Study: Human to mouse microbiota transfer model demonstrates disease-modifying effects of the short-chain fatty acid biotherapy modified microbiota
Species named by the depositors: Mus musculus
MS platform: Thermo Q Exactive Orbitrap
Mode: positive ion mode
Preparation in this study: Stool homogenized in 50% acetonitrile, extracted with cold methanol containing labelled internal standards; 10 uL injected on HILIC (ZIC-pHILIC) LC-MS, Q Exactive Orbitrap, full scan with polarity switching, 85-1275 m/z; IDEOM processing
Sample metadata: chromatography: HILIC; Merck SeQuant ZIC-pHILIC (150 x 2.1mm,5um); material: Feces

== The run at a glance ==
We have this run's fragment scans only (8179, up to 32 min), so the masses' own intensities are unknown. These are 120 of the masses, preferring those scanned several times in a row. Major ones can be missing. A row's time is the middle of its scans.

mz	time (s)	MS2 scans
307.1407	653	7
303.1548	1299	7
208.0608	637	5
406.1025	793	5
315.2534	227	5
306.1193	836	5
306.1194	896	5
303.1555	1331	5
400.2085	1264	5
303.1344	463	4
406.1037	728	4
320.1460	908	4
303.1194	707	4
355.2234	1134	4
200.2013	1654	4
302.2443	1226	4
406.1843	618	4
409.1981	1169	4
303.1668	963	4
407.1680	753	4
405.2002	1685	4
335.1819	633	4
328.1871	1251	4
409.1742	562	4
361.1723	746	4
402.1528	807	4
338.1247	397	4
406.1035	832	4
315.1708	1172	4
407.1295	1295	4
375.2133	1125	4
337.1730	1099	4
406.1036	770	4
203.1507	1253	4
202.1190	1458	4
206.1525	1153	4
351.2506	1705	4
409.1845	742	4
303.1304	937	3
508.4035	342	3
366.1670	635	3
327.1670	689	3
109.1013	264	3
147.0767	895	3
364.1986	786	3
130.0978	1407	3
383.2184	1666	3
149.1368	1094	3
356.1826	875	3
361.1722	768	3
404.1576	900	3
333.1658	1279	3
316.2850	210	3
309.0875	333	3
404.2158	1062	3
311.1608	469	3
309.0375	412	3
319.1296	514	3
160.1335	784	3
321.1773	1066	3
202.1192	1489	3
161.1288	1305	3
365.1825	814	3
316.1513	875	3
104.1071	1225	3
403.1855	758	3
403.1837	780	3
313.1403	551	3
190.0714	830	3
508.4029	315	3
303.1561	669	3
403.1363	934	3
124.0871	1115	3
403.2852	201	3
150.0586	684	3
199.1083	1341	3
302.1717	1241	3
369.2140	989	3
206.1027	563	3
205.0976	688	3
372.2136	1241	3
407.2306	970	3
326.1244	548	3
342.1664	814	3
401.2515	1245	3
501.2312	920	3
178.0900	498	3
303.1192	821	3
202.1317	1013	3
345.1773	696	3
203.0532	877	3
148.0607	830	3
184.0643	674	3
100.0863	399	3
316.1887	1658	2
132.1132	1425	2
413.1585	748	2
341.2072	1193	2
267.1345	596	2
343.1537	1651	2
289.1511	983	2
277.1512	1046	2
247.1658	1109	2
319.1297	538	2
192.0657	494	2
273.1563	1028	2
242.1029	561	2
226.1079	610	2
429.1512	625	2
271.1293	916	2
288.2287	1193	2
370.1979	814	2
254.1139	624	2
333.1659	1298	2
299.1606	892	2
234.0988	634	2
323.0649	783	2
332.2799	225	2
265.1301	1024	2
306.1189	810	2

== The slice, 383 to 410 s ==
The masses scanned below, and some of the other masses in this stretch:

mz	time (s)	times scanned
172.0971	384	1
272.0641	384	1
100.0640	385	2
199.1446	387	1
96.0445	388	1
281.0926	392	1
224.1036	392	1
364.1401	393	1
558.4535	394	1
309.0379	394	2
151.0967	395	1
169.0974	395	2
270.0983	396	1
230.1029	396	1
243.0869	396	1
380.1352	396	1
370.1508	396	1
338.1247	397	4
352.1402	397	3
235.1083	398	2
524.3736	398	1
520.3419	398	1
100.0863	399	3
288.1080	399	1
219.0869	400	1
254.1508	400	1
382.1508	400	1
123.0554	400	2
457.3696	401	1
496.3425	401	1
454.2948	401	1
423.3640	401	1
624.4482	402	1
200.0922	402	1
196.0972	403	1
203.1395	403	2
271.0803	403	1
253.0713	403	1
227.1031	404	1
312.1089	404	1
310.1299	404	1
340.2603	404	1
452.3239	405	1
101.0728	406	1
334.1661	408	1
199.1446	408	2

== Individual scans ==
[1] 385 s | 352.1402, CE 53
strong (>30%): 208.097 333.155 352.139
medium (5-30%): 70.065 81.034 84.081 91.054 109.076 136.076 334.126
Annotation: Ion formula probably C17H22NO7+. This spectrum alone may not be enough to confirm it. Estimated probability 0.70.
Peak formulas, by exact mass: 70.065 C4H8N+; 81.034 C5H5O+; 84.081 C5H10N+; 91.054 C7H7+; 136.076 C8H10NO+; 208.097 C11H14NO3+; 352.139 C17H22NO7+ precursor

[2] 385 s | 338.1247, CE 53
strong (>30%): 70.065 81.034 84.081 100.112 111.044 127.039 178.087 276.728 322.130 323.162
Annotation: Small ions: 127.039 C6H7O3+, 111.044 C6H7O2+, 100.112 C6H14N+, 84.081 C5H10N+, 81.034 C5H5O+, 70.065 C4H8N+. Commonly read as 84.081 (lysine or pipecolate immonium), 70.065 (proline immonium), though other structures fit. The spectrum may be mixed.

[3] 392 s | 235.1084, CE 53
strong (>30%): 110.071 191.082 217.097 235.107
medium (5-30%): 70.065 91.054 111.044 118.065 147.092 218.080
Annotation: The ion is C12H15N2O3+. Estimated probability 0.98.
Peak formulas, by exact mass: 70.065 C4H8N+; 91.054 C7H7+; 111.044 C6H7O2+; 118.065 C8H8N+; 147.092 C9H11N2+ (loss of C3H4O3); 191.082 C10H11N2O2+ (loss of C2H4O); 217.097 C12H13N2O2+ (loss of H2O); 235.107 C12H15N2O3+ precursor

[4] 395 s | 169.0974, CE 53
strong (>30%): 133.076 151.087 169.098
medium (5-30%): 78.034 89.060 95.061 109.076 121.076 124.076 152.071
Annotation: Likely formula C8H12N2O2 ([M+H]+, ion C8H13N2O2+). Estimated probability 0.85.
Peak formulas, by exact mass: 78.034 C5H4N+ (loss of C3H9NO2); 95.061 C5H7N2+ (loss of C3H6O2); 109.076 C6H9N2+ (loss of C2H4O2); 121.076 C7H9N2+ (loss of CH4O2); 124.076 C7H10NO+ (loss of CH3NO); 133.076 C8H9N2+ (loss of 2 H2O); 151.087 C8H11N2O+ (loss of H2O); 152.071 C8H10NO2+ (loss of NH3); 169.098 C8H13N2O2+ precursor
Candidates for C8H12N2O2 [M+H]+, with the chance of each: 2-[5-(2-hydroxyethyl)pyrazin-2-yl]ethanol, OCCc1cnc(CCO)cn1 (0.15); none of these (0.85)

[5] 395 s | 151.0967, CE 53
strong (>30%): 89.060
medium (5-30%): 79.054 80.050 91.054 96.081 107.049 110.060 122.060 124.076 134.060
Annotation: The ion is C6H15O4+.

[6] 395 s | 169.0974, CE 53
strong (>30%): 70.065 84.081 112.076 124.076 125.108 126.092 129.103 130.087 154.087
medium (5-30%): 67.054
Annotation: Likely formula C8H12N2O2 ([M+H]+, ion C8H13N2O2+). Estimated probability 0.77.
Peak formulas, by exact mass: 67.054 C5H7+; 70.065 C4H8N+ (loss of C4H5NO2); 84.081 C5H10N+ (loss of C3H3NO2); 112.076 C6H10NO+ (loss of C2H3NO); 124.076 C7H10NO+ (loss of CH3NO); 125.108 C7H13N2+ (loss of CO2); 126.092 C7H12NO+ (loss of HNCO); 130.087 C6H12NO2+ (loss of C2HN)
Candidates for C8H12N2O2 [M+H]+, with the chance of each: Hexamethylene diisocyanate, O=C=NCCCCCCN=C=O (0.12); none of these (0.88)

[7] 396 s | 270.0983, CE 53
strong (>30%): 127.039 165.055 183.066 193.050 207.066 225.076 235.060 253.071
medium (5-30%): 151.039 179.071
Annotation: The ion is C12H16NO6+. This ion alone may not settle the call. Estimated probability 0.95.
Peak formulas, by exact mass: 127.039 C6H7O3+; 151.039 C8H7O3+; 165.055 C9H9O3+; 179.071 C10H11O3+ (loss of C2H5NO3); 183.066 C9H11O4+ (loss of C3H5NO2); 193.050 C10H9O4+ (loss of C2H7NO2); 207.066 C11H11O4+ (loss of CH5NO2); 225.076 C11H13O5+ (loss of CH3NO); 235.060 C12H11O5+ (loss of H2O + NH3); 253.071 C12H13O6+ (loss of NH3)

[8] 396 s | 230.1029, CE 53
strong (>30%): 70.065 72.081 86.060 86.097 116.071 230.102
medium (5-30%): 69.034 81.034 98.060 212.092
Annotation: The ion is C10H16NO5+. Estimated probability 0.99.
Peak formulas, by exact mass: 69.034 C4H5O+; 70.065 C4H8N+; 72.081 C4H10N+; 81.034 C5H5O+; 86.060 C4H8NO+; 86.097 C5H12N+; 98.060 C5H8NO+; 116.071 C5H10NO2+; 212.092 C10H14NO4+ (loss of H2O); 230.102 C10H16NO5+ precursor

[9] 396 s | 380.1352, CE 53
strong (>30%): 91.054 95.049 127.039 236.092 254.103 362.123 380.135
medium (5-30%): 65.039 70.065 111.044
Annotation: Ion formula probably C18H22NO8+. Estimated probability 0.50.
Peak formulas, by exact mass: 65.039 C5H5+; 70.065 C4H8N+; 91.054 C7H7+; 95.049 C6H7O+; 111.044 C6H7O2+; 127.039 C6H7O3+; 236.092 C12H14NO4+; 254.103 C12H16NO5+; 362.123 C18H20NO7+ (loss of H2O); 380.135 C18H22NO8+ precursor

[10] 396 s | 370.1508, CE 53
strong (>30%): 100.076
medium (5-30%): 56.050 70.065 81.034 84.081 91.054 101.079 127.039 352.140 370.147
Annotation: Precursor ion composition C17H24NO8+; no structure assigned.
Peak formulas, by exact mass: 56.050 C3H6N+; 70.065 C4H8N+; 81.034 C5H5O+; 84.081 C5H10N+; 91.054 C7H7+; 100.076 C5H10NO+; 127.039 C6H7O3+; 352.140 C17H22NO7+ (loss of H2O); 370.147 C17H24NO8+ precursor

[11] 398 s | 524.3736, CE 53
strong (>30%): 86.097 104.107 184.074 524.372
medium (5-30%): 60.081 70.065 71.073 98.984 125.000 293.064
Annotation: LPC 18:0, C26H54NO7P, [M+H]+; lysophosphatidylcholine by its class-specific fragments. The spectrum gives chain length, not branching or attachment site.
Peak formulas, by exact mass: 60.081 C3H10N+; 70.065 C4H8N+; 86.097 C5H12N+; 98.984 H4O4P+; 104.107 C5H14NO+; 125.000 C2H6O4P+; 184.074 C5H15NO4P+; 524.372 C26H55NO7P+ precursor

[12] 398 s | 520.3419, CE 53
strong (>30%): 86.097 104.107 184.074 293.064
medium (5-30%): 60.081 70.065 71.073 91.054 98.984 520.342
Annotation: LPC 18:2, C26H50NO7P, [M+H]+; lysophosphatidylcholine by its class-specific fragments. The chain is known only by its carbons and double bonds.
Peak formulas, by exact mass: 60.081 C3H10N+; 70.065 C4H8N+; 86.097 C5H12N+; 91.054 C7H7+; 98.984 H4O4P+; 104.107 C5H14NO+; 184.074 C5H15NO4P+; 520.342 C26H51NO7P+ precursor

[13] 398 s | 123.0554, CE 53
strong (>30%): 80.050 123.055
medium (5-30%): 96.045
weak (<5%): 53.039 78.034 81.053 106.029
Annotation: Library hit: Nicotinamide; C6H6N2O; [M+H]+; NC(=O)c1cccnc1.
Peak formulas, by exact mass: 53.039 C4H5+ (loss of C2H2N2O); 78.034 C5H4N+ (loss of CH3NO); 80.050 C5H6N+ (loss of HNCO); 96.045 C5H6NO+ (loss of HCN); 106.029 C6H4NO+ (loss of NH3); 123.055 C6H7N2O+ precursor

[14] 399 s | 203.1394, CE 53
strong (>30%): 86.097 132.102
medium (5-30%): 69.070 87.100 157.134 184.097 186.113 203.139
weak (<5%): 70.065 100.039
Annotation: The ion is C9H19N2O3+. Estimated probability 1.00. Class: Carboxylic acids and derivatives.
Peak formulas, by exact mass: 69.070 C5H9+; 70.065 C4H8N+; 86.097 C5H12N+; 100.039 C4H6NO2+; 132.102 C6H14NO2+ (loss of C3H5NO); 157.134 C8H17N2O+ (loss of CH2O2); 186.113 C9H16NO3+ (loss of NH3); 203.139 C9H19N2O3+ precursor

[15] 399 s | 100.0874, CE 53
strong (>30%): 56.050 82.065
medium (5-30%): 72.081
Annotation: Likely formula C4H9N3 ([M+H]+, ion C4H10N3+). Estimated probability 0.98.
Peak formulas, by exact mass: 56.050 C3H6N+ (loss of CH4N2)

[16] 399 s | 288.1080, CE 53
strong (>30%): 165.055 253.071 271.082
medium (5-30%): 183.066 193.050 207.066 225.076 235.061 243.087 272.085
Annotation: Likely formula C12H14O7 ([M+NH4]+, ion C12H18NO7+). Estimated probability 0.96.
Peak formulas, by exact mass: 165.055 C9H9O3+; 183.066 C9H11O4+; 193.050 C10H9O4+; 207.066 C11H11O4+; 225.076 C11H13O5+ (loss of CH5NO2); 235.061 C12H11O5+ (loss of 2 H2O + NH3); 243.087 C11H15O6+ (loss of CH3NO); 253.071 C12H13O6+ (loss of H2O + NH3); 271.082 C12H15O7+ (loss of NH3)

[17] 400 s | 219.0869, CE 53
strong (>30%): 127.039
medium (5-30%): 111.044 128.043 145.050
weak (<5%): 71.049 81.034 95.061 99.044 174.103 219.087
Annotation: Likely formula C9H14O6 ([M+H]+, ion C9H15O6+). Estimated probability 0.77.
Peak formulas, by exact mass: 111.044 C6H7O2+; 127.039 C6H7O3+ (loss of C3H8O3); 145.050 C6H9O4+ (loss of C3H6O2); 219.087 C9H15O6+ precursor

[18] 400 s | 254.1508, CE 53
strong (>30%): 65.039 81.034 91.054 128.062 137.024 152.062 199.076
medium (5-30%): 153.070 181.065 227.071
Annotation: Small ions: 91.054 C7H7+, 81.034 C5H5O+, 65.039 C5H5+. Commonly read as 91.054 (benzyl or tropylium), though other structures fit. The spectrum may be mixed.

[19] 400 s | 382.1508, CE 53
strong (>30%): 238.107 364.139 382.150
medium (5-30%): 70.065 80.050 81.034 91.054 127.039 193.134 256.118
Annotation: Likely formula C18H23NO8 ([M+H]+, ion C18H24NO8+). Estimated probability 0.86.
Peak formulas, by exact mass: 70.065 C4H8N+; 80.050 C5H6N+; 81.034 C5H5O+; 91.054 C7H7+; 127.039 C6H7O3+; 238.107 C12H16NO4+; 256.118 C12H18NO5+; 364.139 C18H22NO7+ (loss of H2O); 382.150 C18H24NO8+ precursor

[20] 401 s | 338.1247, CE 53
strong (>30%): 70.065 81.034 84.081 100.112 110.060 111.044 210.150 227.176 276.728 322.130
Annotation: Small ions: 111.044 C6H7O2+, 110.060 C6H8NO+, 100.112 C6H14N+, 84.081 C5H10N+, 81.034 C5H5O+, 70.065 C4H8N+. Commonly read as 84.081 (lysine or pipecolate immonium), 70.065 (proline immonium), though other structures fit. The spectrum may be mixed.

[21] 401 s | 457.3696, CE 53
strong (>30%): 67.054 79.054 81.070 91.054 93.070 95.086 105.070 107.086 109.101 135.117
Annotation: Small ions: 135.117 C10H15+, 109.101 C8H13+, 107.086 C8H11+, 105.070 C8H9+, 95.086 C7H11+, 93.070 C7H9+, 91.054 C7H7+, 81.070 C6H9+, 79.054 C6H7+, 67.054 C5H7+. Commonly read as 91.054 (benzyl or tropylium), though other structures fit.

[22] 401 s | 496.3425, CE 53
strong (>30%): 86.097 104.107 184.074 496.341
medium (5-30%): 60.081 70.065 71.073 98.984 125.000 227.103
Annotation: LPC 16:0, C24H50NO7P, [M+H]+; lysophosphatidylcholine by its class-specific fragments.
Peak formulas, by exact mass: 60.081 C3H10N+; 70.065 C4H8N+; 86.097 C5H12N+; 98.984 H4O4P+; 104.107 C5H14NO+; 125.000 C2H6O4P+; 184.074 C5H15NO4P+; 496.341 C24H51NO7P+ precursor

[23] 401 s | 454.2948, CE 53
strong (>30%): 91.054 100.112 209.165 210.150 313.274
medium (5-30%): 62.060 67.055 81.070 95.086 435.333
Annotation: lysophosphatidylethanolamine; LPE 16:0; C21H44NO7P; [M+H]+. The spectrum gives chain length, not branching or attachment site.
Peak formulas, by exact mass: 62.060 C2H8NO+; 67.055 C5H7+; 81.070 C6H9+; 91.054 C7H7+; 95.086 C7H11+; 100.112 C6H14N+; 210.150 C12H20NO2+; 313.274 C19H37O3+

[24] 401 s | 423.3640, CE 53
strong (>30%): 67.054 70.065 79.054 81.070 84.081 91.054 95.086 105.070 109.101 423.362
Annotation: Small ions: 109.101 C8H13+, 105.070 C8H9+, 95.086 C7H11+, 91.054 C7H7+, 84.081 C5H10N+, 81.070 C6H9+, 79.054 C6H7+, 70.065 C4H8N+, 67.054 C5H7+. Commonly read as 91.054 (benzyl or tropylium), 84.081 (lysine or pipecolate immonium), 70.065 (proline immonium), though other structures fit. The spectrum may be mixed.

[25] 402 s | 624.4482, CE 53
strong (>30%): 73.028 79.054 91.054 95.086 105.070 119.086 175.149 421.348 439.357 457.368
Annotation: Ion formula probably C35H62NO8+. Estimated probability 0.68.
Peak formulas, by exact mass: 73.028 C3H5O2+; 79.054 C6H7+; 91.054 C7H7+; 95.086 C7H11+; 105.070 C8H9+; 119.086 C9H11+; 175.149 C13H19+; 457.368 C30H49O3+

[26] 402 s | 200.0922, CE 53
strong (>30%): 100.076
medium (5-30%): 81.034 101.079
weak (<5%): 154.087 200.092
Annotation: The ion is C9H14NO4+. Estimated probability 0.99.
Peak formulas, by exact mass: 81.034 C5H5O+; 100.076 C5H10NO+; 154.087 C8H12NO2+ (loss of CH2O2); 200.092 C9H14NO4+ precursor

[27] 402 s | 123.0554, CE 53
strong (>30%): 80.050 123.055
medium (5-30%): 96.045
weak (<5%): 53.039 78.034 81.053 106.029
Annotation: Neutral formula C6H6N2O ([M+H]+); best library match Nicotinamide, SMILES c1cncc(C(N)=O)c1. Compound class: Pyridines and derivatives.
Peak formulas, by exact mass: 53.039 C4H5+ (loss of C2H2N2O); 78.034 C5H4N+ (loss of CH3NO); 80.050 C5H6N+ (loss of HNCO); 96.045 C5H6NO+ (loss of HCN); 106.029 C6H4NO+ (loss of NH3); 123.055 C6H7N2O+ precursor

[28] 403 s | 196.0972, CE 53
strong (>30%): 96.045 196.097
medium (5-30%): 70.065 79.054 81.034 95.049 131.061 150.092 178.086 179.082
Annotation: The ion is C10H14NO3+. Estimated probability 0.97.
Peak formulas, by exact mass: 70.065 C4H8N+; 79.054 C6H7+; 81.034 C5H5O+; 95.049 C6H7O+; 96.045 C5H6NO+; 150.092 C9H12NO+ (loss of CH2O2); 178.086 C10H12NO2+ (loss of H2O); 196.097 C10H14NO3+ precursor
Candidates, with the chance of each: C=CC1C(O)NC=C2C(=O)OCCC21 as [M+H]+ (0.07); kainic acid, C=C(C)C1CNC(C(=O)O)C1CC(=O)O as [M+H-H2O]+ (0.04); none of these (0.89)

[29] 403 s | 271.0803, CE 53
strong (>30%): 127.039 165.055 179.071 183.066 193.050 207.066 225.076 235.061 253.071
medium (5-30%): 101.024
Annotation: Likely formula C12H14O7 ([M+H]+, ion C12H15O7+). Estimated probability 0.73.
Peak formulas, by exact mass: 101.024 C4H5O3+; 127.039 C6H7O3+; 165.055 C9H9O3+; 179.071 C10H11O3+ (loss of C2H4O4); 183.066 C9H11O4+ (loss of C3H4O3); 193.050 C10H9O4+ (loss of C2H6O3); 207.066 C11H11O4+ (loss of CH2O2 + H2O); 225.076 C11H13O5+ (loss of CH2O2); 235.061 C12H11O5+ (loss of 2 H2O); 253.071 C12H13O6+ (loss of H2O)

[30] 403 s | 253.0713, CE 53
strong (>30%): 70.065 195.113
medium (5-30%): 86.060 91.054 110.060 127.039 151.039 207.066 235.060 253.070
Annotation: Losses from the precursor: H2O to 235.060, CH2O2 to 207.066. Small ions: 127.039 C6H7O3+, 110.060 C6H8NO+, 91.054 C7H7+, 86.060 C4H8NO+, 70.065 C4H8N+. Commonly read as 91.054 (benzyl or tropylium), 70.065 (proline immonium), though other structures fit.

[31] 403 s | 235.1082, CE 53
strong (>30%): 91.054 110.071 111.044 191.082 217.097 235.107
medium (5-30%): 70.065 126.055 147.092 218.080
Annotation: The ion is C12H15N2O3+. Estimated probability 0.98.
Peak formulas, by exact mass: 70.065 C4H8N+; 91.054 C7H7+; 111.044 C6H7O2+; 126.055 C6H8NO2+; 147.092 C9H11N2+ (loss of C3H4O3); 191.082 C10H11N2O2+ (loss of C2H4O); 217.097 C12H13N2O2+ (loss of H2O); 235.107 C12H15N2O3+ precursor

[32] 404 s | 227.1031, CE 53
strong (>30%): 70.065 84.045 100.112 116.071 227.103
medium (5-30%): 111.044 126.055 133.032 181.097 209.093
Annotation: Likely formula C10H14N2O4 ([M+H]+, ion C10H15N2O4+). Estimated probability 0.82. Class: Carboxylic acids and derivatives. The spectrum may be mixed.
Peak formulas, by exact mass: 70.065 C4H8N+; 84.045 C4H6NO+; 111.044 C6H7O2+; 116.071 C5H10NO2+; 126.055 C6H8NO2+; 181.097 C9H13N2O2+ (loss of CH2O2); 209.093 C10H13N2O3+ (loss of H2O); 227.103 C10H15N2O4+ precursor

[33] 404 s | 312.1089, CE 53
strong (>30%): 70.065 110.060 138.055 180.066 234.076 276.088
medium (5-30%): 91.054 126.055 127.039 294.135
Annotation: Likely formula C14H17NO7 ([M+H]+, ion C14H18NO7+). Estimated probability 0.77.
Peak formulas, by exact mass: 70.065 C4H8N+; 91.054 C7H7+; 110.060 C6H8NO+; 126.055 C6H8NO2+; 127.039 C6H7O3+; 138.055 C7H8NO2+; 180.066 C9H10NO3+; 234.076 C12H12NO4+ (loss of C2H6O3); 276.088 C14H14NO5+ (loss of 2 H2O)

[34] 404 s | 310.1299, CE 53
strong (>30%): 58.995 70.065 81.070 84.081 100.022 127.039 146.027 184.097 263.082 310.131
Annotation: Small ions: 127.039 C6H7O3+, 84.081 C5H10N+, 81.070 C6H9+, 70.065 C4H8N+. Commonly read as 84.081 (lysine or pipecolate immonium), 70.065 (proline immonium), though other structures fit. The spectrum may be mixed.

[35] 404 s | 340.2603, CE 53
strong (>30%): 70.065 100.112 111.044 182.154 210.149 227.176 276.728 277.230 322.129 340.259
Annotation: Small ions: 111.044 C6H7O2+, 100.112 C6H14N+, 70.065 C4H8N+. Commonly read as 70.065 (proline immonium), though other structures fit. The spectrum may be mixed.

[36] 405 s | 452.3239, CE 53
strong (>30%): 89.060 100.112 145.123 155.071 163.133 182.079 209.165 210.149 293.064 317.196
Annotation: Small ions: 163.133 C8H19O3+, 155.071 C8H11O3+, 145.123 C8H17O2+, 100.112 C6H14N+, 89.060 C4H9O2+. Commonly read as 89.060 (polyethylene glycol unit), though other structures fit.

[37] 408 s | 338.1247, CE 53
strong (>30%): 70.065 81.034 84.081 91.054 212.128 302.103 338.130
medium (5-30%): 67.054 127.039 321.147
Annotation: Tentative formulas, best first: C16H20NO7+, score 0.88. The first would be C16H19NO7 as [M+H]+. Assuming C16H20NO7+: fragments: 302.103 C16H16NO5+, 127.039 C6H7O3+, 91.054 C7H7+, 84.081 C5H10N+, 81.034 C5H5O+, 70.065 C4H8N+, 67.054 C5H7+. Losses from the precursor: 2 H2O to 302.103. The spectrum may be mixed.

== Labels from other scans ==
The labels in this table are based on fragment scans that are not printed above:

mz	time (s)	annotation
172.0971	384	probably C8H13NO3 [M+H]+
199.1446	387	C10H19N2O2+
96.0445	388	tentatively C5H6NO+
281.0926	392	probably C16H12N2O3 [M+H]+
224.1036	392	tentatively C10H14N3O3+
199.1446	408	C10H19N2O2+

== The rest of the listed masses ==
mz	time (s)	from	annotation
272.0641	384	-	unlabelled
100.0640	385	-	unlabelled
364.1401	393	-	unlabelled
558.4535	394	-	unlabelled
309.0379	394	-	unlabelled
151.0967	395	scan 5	probably C6H15O4+
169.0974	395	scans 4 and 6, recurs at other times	probably C8H12N2O2 [M+H]+ (perhaps background, or a peak's tail)
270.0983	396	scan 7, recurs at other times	probably C12H16NO6+ (perhaps background, or a peak's tail)
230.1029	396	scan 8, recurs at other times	C10H16NO5+ (perhaps background, or a peak's tail)
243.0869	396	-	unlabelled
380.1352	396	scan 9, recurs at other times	tentatively C18H22NO8+ (perhaps background, or a peak's tail)
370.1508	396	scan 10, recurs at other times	C17H24NO8+ (perhaps background, or a peak's tail)
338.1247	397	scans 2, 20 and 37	unlabelled
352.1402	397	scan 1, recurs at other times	tentatively C17H22NO7+ (perhaps background, or a peak's tail)
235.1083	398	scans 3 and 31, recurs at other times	C12H15N2O3+ (perhaps background, or a peak's tail)
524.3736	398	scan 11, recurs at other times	LPC 18:0, C26H54NO7P [M+H]+ (perhaps background, or a peak's tail)
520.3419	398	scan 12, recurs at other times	LPC 18:2, C26H50NO7P [M+H]+ (perhaps background, or a peak's tail)
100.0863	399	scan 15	probably C4H9N3 [M+H]+
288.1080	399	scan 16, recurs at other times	probably C12H14O7 [M+NH4]+ (perhaps background, or a peak's tail)
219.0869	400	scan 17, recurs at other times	probably C9H14O6 [M+H]+ (perhaps background, or a peak's tail)
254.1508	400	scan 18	unlabelled
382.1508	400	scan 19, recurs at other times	probably C18H23NO8 [M+H]+ (perhaps background, or a peak's tail)
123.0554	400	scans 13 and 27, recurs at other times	putatively Nicotinamide, C6H6N2O [M+H]+ (perhaps background, or a peak's tail)
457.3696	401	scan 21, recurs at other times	unlabelled (perhaps background, or a peak's tail)
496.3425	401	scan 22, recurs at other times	LPC 16:0, C24H50NO7P [M+H]+ (perhaps background, or a peak's tail)
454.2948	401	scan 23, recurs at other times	LPE 16:0, C21H44NO7P [M+H]+ (perhaps background, or a peak's tail)
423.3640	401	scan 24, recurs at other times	unlabelled (perhaps background, or a peak's tail)
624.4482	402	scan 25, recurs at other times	tentatively C35H62NO8+ (perhaps background, or a peak's tail)
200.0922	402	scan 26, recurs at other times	C9H14NO4+ (perhaps background, or a peak's tail)
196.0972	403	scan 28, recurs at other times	C10H14NO3+ (perhaps background, or a peak's tail)
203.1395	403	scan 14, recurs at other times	C9H19N2O3+ (perhaps background, or a peak's tail)
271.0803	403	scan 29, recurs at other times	probably C12H14O7 [M+H]+ (perhaps background, or a peak's tail)
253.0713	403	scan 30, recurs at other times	unlabelled (perhaps background, or a peak's tail)
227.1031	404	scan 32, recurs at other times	probably C10H14N2O4 [M+H]+ (the spectrum may be mixed) (perhaps background, or a peak's tail)
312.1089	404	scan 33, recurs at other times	probably C14H17NO7 [M+H]+ (perhaps background, or a peak's tail)
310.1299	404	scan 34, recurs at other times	unlabelled (perhaps background, or a peak's tail)
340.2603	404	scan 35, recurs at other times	unlabelled (perhaps background, or a peak's tail)
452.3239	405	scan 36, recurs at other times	unlabelled (perhaps background, or a peak's tail)
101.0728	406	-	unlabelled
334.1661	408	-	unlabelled